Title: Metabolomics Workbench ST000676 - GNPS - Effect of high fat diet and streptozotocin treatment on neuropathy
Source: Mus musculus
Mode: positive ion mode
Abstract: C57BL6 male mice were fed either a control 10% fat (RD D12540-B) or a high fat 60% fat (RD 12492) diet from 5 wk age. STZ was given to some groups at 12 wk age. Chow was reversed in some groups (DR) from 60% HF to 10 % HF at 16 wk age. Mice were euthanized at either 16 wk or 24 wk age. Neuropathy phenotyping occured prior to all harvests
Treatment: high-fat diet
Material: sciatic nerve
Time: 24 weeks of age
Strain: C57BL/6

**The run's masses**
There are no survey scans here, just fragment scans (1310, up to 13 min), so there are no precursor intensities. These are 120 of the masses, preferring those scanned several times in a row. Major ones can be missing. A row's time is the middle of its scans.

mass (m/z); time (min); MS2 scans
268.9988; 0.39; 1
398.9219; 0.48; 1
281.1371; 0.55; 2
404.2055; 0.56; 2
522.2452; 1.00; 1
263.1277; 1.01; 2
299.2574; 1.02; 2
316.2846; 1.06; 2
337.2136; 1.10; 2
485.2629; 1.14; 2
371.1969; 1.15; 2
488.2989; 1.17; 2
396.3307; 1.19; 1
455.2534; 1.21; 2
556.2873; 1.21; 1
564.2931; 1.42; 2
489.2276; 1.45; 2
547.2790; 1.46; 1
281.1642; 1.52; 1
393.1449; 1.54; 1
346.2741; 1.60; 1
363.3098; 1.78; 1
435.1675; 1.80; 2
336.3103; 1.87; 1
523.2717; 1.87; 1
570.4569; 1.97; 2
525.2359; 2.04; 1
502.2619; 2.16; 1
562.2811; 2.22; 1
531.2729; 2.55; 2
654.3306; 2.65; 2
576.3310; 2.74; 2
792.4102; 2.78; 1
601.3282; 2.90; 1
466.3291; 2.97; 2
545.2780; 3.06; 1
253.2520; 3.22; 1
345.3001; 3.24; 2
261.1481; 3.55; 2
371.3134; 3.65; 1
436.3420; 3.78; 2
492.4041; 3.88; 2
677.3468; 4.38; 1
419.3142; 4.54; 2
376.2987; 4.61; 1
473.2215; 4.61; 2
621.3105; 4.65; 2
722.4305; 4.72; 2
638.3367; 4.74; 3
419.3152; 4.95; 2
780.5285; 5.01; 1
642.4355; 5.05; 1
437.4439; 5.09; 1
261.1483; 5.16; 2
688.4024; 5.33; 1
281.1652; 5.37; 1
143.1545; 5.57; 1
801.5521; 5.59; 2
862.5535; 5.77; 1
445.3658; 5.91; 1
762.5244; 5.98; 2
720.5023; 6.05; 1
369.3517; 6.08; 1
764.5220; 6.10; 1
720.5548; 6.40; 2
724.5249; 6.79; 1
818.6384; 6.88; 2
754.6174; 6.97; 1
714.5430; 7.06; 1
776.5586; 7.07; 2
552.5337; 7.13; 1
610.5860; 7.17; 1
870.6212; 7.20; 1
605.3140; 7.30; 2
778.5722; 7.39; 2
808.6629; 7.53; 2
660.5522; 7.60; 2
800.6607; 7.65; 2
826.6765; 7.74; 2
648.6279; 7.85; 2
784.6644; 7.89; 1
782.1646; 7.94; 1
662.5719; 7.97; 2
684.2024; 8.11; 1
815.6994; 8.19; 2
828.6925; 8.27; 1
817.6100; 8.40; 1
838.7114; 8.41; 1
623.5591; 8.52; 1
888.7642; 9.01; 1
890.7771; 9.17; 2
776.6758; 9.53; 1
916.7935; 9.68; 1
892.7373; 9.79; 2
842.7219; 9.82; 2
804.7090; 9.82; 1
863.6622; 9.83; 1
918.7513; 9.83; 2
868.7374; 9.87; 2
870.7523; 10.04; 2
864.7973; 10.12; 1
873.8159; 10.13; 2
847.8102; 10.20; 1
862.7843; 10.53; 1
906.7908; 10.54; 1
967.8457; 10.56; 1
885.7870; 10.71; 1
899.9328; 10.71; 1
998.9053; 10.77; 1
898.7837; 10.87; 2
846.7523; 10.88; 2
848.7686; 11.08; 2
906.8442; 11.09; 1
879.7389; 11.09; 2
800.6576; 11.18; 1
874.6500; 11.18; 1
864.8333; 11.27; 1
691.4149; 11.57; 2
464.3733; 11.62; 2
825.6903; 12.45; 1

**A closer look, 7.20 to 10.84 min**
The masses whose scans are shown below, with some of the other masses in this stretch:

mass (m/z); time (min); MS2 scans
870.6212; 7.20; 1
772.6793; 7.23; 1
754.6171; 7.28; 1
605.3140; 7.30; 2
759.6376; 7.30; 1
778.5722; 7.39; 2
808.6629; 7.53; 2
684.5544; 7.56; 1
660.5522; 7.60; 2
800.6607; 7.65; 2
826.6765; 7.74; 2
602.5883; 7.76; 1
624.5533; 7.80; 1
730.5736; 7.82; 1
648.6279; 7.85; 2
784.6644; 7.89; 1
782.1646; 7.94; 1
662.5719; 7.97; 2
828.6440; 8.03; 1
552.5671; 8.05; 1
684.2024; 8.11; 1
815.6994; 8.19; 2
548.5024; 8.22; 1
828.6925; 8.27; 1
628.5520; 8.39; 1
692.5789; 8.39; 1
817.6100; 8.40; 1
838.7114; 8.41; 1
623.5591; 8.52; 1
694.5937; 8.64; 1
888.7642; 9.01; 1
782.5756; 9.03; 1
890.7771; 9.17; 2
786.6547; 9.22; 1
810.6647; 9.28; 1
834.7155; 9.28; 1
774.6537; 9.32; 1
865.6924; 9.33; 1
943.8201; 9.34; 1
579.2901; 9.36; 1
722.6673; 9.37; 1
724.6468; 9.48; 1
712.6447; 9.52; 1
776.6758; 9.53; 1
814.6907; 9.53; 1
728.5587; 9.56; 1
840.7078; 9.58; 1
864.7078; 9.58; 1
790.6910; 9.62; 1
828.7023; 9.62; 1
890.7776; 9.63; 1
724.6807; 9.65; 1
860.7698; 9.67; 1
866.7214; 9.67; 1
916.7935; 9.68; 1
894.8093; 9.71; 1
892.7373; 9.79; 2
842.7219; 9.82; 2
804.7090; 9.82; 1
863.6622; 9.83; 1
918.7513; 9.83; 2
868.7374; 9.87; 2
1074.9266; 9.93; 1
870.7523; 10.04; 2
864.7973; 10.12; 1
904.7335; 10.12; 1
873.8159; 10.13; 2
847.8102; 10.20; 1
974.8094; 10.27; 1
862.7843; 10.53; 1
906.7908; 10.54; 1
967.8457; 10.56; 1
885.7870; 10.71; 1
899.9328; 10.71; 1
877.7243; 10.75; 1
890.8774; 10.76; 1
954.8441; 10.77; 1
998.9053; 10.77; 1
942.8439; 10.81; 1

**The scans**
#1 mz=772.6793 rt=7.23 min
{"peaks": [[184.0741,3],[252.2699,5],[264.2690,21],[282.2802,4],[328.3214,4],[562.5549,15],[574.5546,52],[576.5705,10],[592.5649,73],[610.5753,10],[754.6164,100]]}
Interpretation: Tentative composition C49H90NO5+. Estimated probability 0.65.
Ranked candidates for C49H89NO5 [M+H]+: 0.05 CCCC=CCC=CCCCCCCCC(=O)OCCCCCC=CCCCCCCCC(=O)NC(CO)C(O)C=CCCCCCCCCCCCCC; 0.04 CCCCCCC=CCC=CCCCCCCCC(=O)OCCCCCCC=CCCCC(=O)NC(CO)C(O)C=CCCCCCCCCCCCCC; 0.03 CCCCCC=CCCCCCCCC(=O)OCCCCCCCCC=CCC=CCCC(=O)NC(CO)C(O)C=CCCCCCCCCCCCCC; 0.88 none of these
Peaks: 252.2699: C17H34N+; 264.2690: C18H34N+; 562.5549: C37H72NO2+; 574.5546: C38H72NO2+; 576.5705: C38H74NO2+; 592.5649: C38H74NO3+; 610.5753: C38H76NO4+

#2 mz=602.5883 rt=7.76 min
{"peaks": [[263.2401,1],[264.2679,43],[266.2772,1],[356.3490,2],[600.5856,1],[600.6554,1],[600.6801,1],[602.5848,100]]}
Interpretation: Tentative composition C40H76NO2+. Estimated probability 0.50.
Peaks: 264.2679: C18H34N+; 602.5848: C40H76NO2+ (precursor)

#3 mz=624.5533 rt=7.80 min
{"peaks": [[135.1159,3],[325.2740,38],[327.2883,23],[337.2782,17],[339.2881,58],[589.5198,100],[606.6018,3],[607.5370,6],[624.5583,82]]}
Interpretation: Lipid: DG 35:2 (C38H70O5, [M+NH4]+).
Peaks: 325.2740: C20H37O3+; 327.2883: C20H39O3+; 337.2782: C24H35N+•; 339.2881: C21H39O3+; 589.5198: C38H69O4+ (H2O + NH3 lost); 624.5583: C38H74NO5+ (precursor)

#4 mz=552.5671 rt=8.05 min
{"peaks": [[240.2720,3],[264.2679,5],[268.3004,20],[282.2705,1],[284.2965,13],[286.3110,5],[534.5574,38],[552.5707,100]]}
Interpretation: C36H74NO2+; most likely C36H73NO2 as [M+H]+. No structure assigned. Estimated probability 0.98.
Peaks: 264.2679: C18H34N+; 268.3004: C18H38N+; 284.2965: C18H38NO+; 286.3110: C18H40NO+; 552.5707: C36H74NO2+ (precursor)

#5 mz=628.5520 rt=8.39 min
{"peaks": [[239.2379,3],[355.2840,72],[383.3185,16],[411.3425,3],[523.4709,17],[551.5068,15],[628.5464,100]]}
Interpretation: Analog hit: TG 40:0 | [M+NH4]+ | delta -84.0939 | -C6H12. So [M+NH4]+ of C37H70O6. Most simply C6H12 fewer (shorter chain), position undetermined. The link is tentative.
Peaks: 239.2379: C16H31O+; 355.2840: C21H39O4+; 523.4709: C33H63O4+; 551.5068: C35H67O4+ (C2H7NO2 lost)

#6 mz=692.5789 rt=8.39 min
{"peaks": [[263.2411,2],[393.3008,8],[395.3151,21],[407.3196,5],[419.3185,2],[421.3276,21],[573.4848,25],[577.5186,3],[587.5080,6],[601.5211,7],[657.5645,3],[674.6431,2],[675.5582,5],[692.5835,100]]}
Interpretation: The ion is C42H78NO6+. Estimated probability 0.96. Likely class: Glycerolipids.
Peaks: 393.3008: C24H41O4+; 395.3151: C24H43O4+; 573.4848: C37H65O4+; 577.5186: C37H69O4+; 587.5080: C41H65NO+•; 601.5211: C39H69O4+ (C3H9NO2 lost); 675.5582: C42H75O6+ (NH3 lost); 692.5835: C42H78NO6+ (precursor)

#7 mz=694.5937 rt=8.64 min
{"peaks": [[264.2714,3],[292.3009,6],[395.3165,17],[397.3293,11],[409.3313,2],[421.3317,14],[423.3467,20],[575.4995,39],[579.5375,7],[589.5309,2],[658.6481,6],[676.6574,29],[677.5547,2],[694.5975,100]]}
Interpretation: The ion is C42H80NO6+. Estimated probability 0.97.
Peaks: 292.3009: C20H38N+; 395.3165: C24H43O4+; 397.3293: C24H45O4+; 409.3313: C25H45O4+; 421.3317: C26H45O4+; 423.3467: C26H47O4+; 694.5975: C42H80NO6+ (precursor)

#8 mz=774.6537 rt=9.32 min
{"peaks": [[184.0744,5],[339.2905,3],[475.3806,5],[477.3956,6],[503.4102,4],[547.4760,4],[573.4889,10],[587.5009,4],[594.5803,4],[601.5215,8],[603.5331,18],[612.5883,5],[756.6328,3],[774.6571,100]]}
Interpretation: Tentative composition C48H88NO6+. Estimated probability 0.55.
Peaks: 339.2905: C21H39O3+; 475.3806: C30H51O4+; 477.3956: C30H53O4+; 503.4102: C32H55O4+; 573.4889: C37H65O4+; 587.5009: C38H67O4+; 594.5803: C38H76NO3+; 601.5215: C39H69O4+; 603.5331: C39H71O4+; 774.6571: C48H88NO6+ (precursor)

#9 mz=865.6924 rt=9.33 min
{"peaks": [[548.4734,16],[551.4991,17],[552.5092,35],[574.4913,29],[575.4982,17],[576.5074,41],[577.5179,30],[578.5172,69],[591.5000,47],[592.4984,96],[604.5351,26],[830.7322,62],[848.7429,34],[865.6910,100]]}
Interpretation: Tentative composition C53H94NaO7+. This ion alone may not settle the call.

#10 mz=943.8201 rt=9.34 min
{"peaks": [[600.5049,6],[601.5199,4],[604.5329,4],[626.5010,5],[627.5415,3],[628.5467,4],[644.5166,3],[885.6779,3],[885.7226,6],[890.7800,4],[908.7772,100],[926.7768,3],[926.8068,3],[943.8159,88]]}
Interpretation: Tentative composition C59H108NO7+. What was isolated is the M+1 isotope of that ion.

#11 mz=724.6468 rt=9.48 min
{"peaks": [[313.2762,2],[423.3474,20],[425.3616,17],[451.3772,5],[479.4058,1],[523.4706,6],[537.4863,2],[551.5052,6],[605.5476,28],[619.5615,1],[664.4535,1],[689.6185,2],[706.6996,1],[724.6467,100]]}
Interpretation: Lipid: TG 41:1 (C44H82O6, [M+NH4]+).
Peaks: 423.3474: C26H47O4+; 425.3616: C26H49O4+; 451.3772: C28H51O4+; 523.4706: C33H63O4+; 537.4863: C34H65O4+; 551.5052: C35H67O4+; 605.5476: C39H73O4+; 724.6467: C44H86NO6+ (precursor)

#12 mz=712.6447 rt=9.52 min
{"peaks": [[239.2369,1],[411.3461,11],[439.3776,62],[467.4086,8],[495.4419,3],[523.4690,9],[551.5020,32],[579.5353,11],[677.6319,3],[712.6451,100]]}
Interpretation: triacylglycerol; TG 40:0; C43H82O6; [M+NH4]+. Only the total of carbons and double bonds is known.
Peaks: 411.3461: C25H47O4+; 439.3776: C27H51O4+; 467.4086: C29H55O4+; 495.4419: C31H59O4+; 523.4690: C33H63O4+; 551.5020: C35H67O4+; 579.5353: C37H71O4+; 712.6451: C43H86NO6+ (precursor)

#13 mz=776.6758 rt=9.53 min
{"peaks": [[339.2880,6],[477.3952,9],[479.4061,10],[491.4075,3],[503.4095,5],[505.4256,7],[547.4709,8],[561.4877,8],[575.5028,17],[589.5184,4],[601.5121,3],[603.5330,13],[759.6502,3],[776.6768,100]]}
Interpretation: Level 3: TG 45:3 | C48H86O6 | [M+NH4]+. Only the total of carbons and double bonds is known.
Peaks: 339.2880: C21H39O3+; 477.3952: C30H53O4+; 491.4075: C31H55O4+; 503.4095: C32H55O4+; 505.4256: C32H57O4+; 547.4709: C35H63O4+; 561.4877: C36H65O4+; 575.5028: C37H67O4+; 589.5184: C38H69O4+; 603.5330: C39H71O4+; 759.6502: C48H87O6+ (NH3 lost); 776.6768: C48H90NO6+ (precursor)

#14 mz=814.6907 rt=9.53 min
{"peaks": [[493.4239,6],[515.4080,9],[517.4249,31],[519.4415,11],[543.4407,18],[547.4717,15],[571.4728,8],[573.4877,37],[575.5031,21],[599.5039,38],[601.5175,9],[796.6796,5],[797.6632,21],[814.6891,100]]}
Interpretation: Lipid: TG 48:5 (C51H88O6, [M+NH4]+).
Peaks: 493.4239: C31H57O4+; 515.4080: C33H55O4+; 517.4249: C33H57O4+; 519.4415: C33H59O4+; 543.4407: C35H59O4+; 547.4717: C35H63O4+; 571.4728: C37H63O4+; 573.4877: C37H65O4+; 575.5031: C37H67O4+; 599.5039: C39H67O4+; 601.5175: C39H69O4+; 796.6796: C51H90NO5+ (H2O lost); 797.6632: C51H89O6+ (NH3 lost); 814.6891: C51H92NO6+ (precursor)

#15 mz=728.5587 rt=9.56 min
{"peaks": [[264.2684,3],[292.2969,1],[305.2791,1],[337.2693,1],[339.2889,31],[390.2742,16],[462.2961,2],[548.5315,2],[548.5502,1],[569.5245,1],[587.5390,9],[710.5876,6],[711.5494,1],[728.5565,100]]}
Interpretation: The ion is C41H79NO7P+. Estimated probability 1.00. Likely class: Glycerophospholipids.
Peaks: 264.2684: C18H34N+; 339.2889: C21H39O3+; 390.2742: C24H38O4+•; 462.2961: C23H45NO6P+; 587.5390: C39H71O3+; 728.5565: C41H79NO7P+ (precursor)

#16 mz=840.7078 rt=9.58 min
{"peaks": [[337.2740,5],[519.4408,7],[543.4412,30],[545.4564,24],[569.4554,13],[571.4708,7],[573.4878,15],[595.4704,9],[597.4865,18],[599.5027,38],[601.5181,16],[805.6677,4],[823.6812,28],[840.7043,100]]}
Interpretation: [M+NH4]+ of TG 50:6, C53H90O6 (rule-based lipid annotation).
Peaks: 337.2740: C21H37O3+; 519.4408: C33H59O4+; 543.4412: C35H59O4+; 545.4564: C35H61O4+; 569.4554: C37H61O4+; 571.4708: C37H63O4+; 573.4878: C37H65O4+; 595.4704: C39H63O4+; 597.4865: C39H65O4+; 599.5027: C39H67O4+; 601.5181: C39H69O4+; 805.6677: C53H89O5+ (H2O + NH3 lost); 823.6812: C53H91O6+ (NH3 lost); 840.7043: C53H94NO6+ (precursor)

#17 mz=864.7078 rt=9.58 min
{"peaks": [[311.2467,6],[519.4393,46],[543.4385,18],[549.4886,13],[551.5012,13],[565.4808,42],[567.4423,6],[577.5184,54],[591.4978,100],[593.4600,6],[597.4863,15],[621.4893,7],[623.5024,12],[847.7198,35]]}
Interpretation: Tentative composition C55H94NO6+.
Peaks: 519.4393: C33H59O4+; 543.4385: C35H59O4+; 549.4886: C35H65O4+; 551.5012: C35H67O4+; 565.4808: C35H65O5+; 567.4423: C37H59O4+; 577.5184: C37H69O4+; 591.4978: C37H67O5+; 593.4600: C39H61O4+; 597.4863: C39H65O4+; 621.4893: C41H65O4+; 623.5024: C41H67O4+

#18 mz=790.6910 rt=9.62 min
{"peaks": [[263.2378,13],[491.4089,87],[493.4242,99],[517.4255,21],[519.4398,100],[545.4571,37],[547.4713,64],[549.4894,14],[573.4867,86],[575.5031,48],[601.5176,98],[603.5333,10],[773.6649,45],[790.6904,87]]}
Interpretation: [M+NH4]+ of TG 46:3, C49H88O6 (rule-based lipid annotation).
Peaks: 263.2378: C18H31O+; 491.4089: C31H55O4+; 493.4242: C31H57O4+; 517.4255: C33H57O4+; 519.4398: C33H59O4+; 545.4571: C35H61O4+; 547.4713: C35H63O4+; 549.4894: C35H65O4+; 573.4867: C37H65O4+; 575.5031: C37H67O4+; 601.5176: C39H69O4+; 603.5333: C39H71O4+; 773.6649: C49H89O6+ (NH3 lost); 790.6904: C49H92NO6+ (precursor)

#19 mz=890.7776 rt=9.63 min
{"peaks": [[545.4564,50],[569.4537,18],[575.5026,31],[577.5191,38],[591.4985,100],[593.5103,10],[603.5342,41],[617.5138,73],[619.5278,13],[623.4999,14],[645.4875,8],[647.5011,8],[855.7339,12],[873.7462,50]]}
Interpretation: The ion is C55H104NO7+. Estimated probability 0.99.
Peaks: 545.4564: C35H61O4+; 575.5026: C37H67O4+; 577.5191: C37H69O4+; 591.4985: C37H67O5+; 603.5342: C39H71O4+; 617.5138: C39H69O5+; 619.5278: C39H71O5+

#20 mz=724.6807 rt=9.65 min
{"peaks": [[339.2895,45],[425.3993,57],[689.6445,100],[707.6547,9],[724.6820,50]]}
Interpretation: DG 18:1_24:0, C45H86O5, [M+NH4]+; diacylglycerol by its class-specific fragments.
Peaks: 339.2895: C21H39O3+; 425.3993: C27H53O3+; 689.6445: C45H85O4+ (H2O + NH3 lost); 707.6547: C45H87O5+ (NH3 lost); 724.6820: C45H90NO5+ (precursor)

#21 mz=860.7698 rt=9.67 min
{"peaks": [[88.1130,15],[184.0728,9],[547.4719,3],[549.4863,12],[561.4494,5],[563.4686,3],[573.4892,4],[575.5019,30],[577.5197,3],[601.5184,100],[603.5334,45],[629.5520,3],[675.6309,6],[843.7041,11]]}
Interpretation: The ion is C54H102NO6+. Estimated probability 0.99. Likely class: Glycerolipids.
Peaks: 549.4863: C35H65O4+; 561.4494: C35H61O5+; 573.4892: C37H65O4+; 575.5019: C37H67O4+; 601.5184: C39H69O4+; 603.5334: C39H71O4+; 675.6309: C44H83O4+

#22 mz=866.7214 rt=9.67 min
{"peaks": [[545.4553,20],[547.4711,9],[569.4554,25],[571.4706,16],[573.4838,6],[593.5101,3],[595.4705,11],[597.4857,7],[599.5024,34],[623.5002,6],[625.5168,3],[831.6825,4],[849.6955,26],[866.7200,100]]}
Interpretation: triacylglycerol; TG 52:7; C55H92O6; [M+NH4]+.
Peaks: 545.4553: C35H61O4+; 547.4711: C35H63O4+; 569.4554: C37H61O4+; 571.4706: C37H63O4+; 595.4705: C39H63O4+; 597.4857: C39H65O4+; 599.5024: C39H67O4+; 623.5002: C41H67O4+; 625.5168: C41H69O4+; 831.6825: C55H91O5+ (H2O + NH3 lost); 849.6955: C55H93O6+ (NH3 lost); 866.7200: C55H96NO6+ (precursor)

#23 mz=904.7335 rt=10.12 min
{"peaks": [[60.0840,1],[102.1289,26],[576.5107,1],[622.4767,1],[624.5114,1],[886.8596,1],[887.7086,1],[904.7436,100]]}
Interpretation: Tentative composition C56H99NNaO6+. This ion alone may not settle the call.

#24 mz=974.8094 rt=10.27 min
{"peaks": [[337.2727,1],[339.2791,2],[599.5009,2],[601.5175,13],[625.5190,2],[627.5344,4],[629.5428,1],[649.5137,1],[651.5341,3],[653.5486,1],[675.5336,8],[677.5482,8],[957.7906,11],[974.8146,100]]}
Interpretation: C63H108NO6+; most likely C63H104O6 as [M+NH4]+. No structure assigned. Estimated probability 0.96. Likely class: Glycerolipids.
Peaks: 337.2727: C21H37O3+; 599.5009: C39H67O4+; 601.5175: C39H69O4+; 625.5190: C41H69O4+; 627.5344: C41H71O4+; 651.5341: C43H71O4+; 653.5486: C43H73O4+; 675.5336: C45H71O4+; 677.5482: C45H73O4+; 957.7906: C63H105O6+ (NH3 lost); 974.8146: C63H108NO6+ (precursor)

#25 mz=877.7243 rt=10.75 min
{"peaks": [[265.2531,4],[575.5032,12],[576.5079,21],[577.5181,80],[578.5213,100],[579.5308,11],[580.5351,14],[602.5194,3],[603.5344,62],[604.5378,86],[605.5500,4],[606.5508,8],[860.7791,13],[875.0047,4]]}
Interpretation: Tentative composition C55H98NaO6+.
Peaks: 265.2531: C18H33O+; 579.5308: C35H72NaO4+

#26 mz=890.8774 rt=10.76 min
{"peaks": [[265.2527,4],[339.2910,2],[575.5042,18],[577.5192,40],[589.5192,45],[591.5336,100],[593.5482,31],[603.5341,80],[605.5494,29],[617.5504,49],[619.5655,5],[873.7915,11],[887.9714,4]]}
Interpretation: Tentative composition C58H114NO4+. What was isolated is the M+2 isotope of that ion.

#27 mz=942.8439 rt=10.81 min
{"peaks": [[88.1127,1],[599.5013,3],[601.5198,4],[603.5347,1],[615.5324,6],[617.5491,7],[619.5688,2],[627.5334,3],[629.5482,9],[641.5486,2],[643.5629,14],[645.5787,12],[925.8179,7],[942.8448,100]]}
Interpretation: The ion is C60H112NO6+. Estimated probability 0.99. Likely class: Glycerolipids.
Peaks: 599.5013: C39H67O4+; 601.5198: C39H69O4+; 603.5347: C39H71O4+; 615.5324: C40H71O4+; 617.5491: C40H73O4+; 619.5688: C40H75O4+; 627.5334: C41H71O4+; 629.5482: C41H73O4+; 641.5486: C42H73O4+; 643.5629: C42H75O4+; 645.5787: C42H77O4+; 925.8179: C60H109O6+ (NH3 lost); 942.8448: C60H112NO6+ (precursor)

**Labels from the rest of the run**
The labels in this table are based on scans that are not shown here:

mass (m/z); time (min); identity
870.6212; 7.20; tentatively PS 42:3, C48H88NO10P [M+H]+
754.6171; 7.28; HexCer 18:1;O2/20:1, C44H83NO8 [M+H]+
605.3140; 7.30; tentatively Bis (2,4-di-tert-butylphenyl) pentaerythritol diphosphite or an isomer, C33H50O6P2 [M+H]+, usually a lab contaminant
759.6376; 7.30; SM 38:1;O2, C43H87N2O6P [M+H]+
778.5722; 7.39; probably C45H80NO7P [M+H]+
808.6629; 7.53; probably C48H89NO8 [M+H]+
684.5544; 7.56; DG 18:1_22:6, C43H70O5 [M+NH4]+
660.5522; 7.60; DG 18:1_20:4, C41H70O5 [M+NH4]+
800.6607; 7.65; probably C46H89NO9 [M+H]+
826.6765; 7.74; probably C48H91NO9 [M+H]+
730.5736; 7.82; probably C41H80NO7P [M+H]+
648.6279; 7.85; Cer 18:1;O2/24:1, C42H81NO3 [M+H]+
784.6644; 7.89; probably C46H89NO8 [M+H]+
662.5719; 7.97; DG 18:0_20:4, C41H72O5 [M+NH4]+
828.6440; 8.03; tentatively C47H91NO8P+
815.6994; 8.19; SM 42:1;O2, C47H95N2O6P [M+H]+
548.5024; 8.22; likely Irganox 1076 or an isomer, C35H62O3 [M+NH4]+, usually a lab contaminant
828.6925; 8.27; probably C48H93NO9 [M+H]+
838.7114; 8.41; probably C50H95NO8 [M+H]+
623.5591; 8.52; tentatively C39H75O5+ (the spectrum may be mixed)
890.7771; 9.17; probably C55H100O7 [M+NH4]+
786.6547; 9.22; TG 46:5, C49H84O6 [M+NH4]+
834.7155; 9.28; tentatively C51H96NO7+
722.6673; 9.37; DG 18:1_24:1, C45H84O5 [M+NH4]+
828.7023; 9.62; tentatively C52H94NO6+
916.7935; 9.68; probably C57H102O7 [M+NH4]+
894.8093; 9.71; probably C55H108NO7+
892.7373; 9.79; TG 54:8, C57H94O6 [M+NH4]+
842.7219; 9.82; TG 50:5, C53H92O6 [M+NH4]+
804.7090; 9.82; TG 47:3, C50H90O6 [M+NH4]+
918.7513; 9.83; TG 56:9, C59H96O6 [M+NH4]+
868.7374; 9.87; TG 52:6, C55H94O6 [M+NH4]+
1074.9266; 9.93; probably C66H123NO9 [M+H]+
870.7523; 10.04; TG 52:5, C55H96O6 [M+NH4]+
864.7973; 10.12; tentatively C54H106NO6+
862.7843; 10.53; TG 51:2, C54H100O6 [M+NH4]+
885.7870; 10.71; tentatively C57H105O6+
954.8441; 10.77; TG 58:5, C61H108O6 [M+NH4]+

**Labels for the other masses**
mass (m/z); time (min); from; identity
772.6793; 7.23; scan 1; tentatively C49H90NO5+
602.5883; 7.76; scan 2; tentatively C40H76NO2+
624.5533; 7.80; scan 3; DG 35:2, C38H70O5 [M+NH4]+
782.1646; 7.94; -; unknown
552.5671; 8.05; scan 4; probably C36H73NO2 [M+H]+
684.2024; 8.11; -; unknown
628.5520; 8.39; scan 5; probably C37H70O6 [M+NH4]+
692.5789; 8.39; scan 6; C42H78NO6+
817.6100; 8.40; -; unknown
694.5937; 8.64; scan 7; C42H80NO6+
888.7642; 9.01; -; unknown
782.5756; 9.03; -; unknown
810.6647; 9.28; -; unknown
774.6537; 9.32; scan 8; tentatively C48H88NO6+
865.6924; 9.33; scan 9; tentatively C53H94NaO7+
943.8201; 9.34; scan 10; perhaps an isotope peak of C59H108NO7+
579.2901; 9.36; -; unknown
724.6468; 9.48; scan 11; TG 41:1, C44H82O6 [M+NH4]+
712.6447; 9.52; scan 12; TG 40:0, C43H82O6 [M+NH4]+
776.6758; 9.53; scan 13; TG 45:3, C48H86O6 [M+NH4]+
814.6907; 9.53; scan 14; TG 48:5, C51H88O6 [M+NH4]+
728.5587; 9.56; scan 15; C41H79NO7P+
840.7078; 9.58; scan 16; TG 50:6, C53H90O6 [M+NH4]+
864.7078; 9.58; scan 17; tentatively C55H94NO6+
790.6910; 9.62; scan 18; TG 46:3, C49H88O6 [M+NH4]+
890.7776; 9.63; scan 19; C55H104NO7+
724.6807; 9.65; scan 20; DG 18:1_24:0, C45H86O5 [M+NH4]+
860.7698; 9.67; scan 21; C54H102NO6+
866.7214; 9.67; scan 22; TG 52:7, C55H92O6 [M+NH4]+
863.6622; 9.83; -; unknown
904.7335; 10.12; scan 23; tentatively C56H99NNaO6+
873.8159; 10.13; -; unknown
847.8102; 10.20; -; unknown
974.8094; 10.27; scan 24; probably C63H104O6 [M+NH4]+
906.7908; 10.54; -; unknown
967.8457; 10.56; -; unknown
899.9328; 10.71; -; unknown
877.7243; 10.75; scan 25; tentatively C55H98NaO6+
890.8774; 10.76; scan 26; perhaps an isotope peak of C58H114NO4+
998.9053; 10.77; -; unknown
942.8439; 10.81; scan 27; C60H112NO6+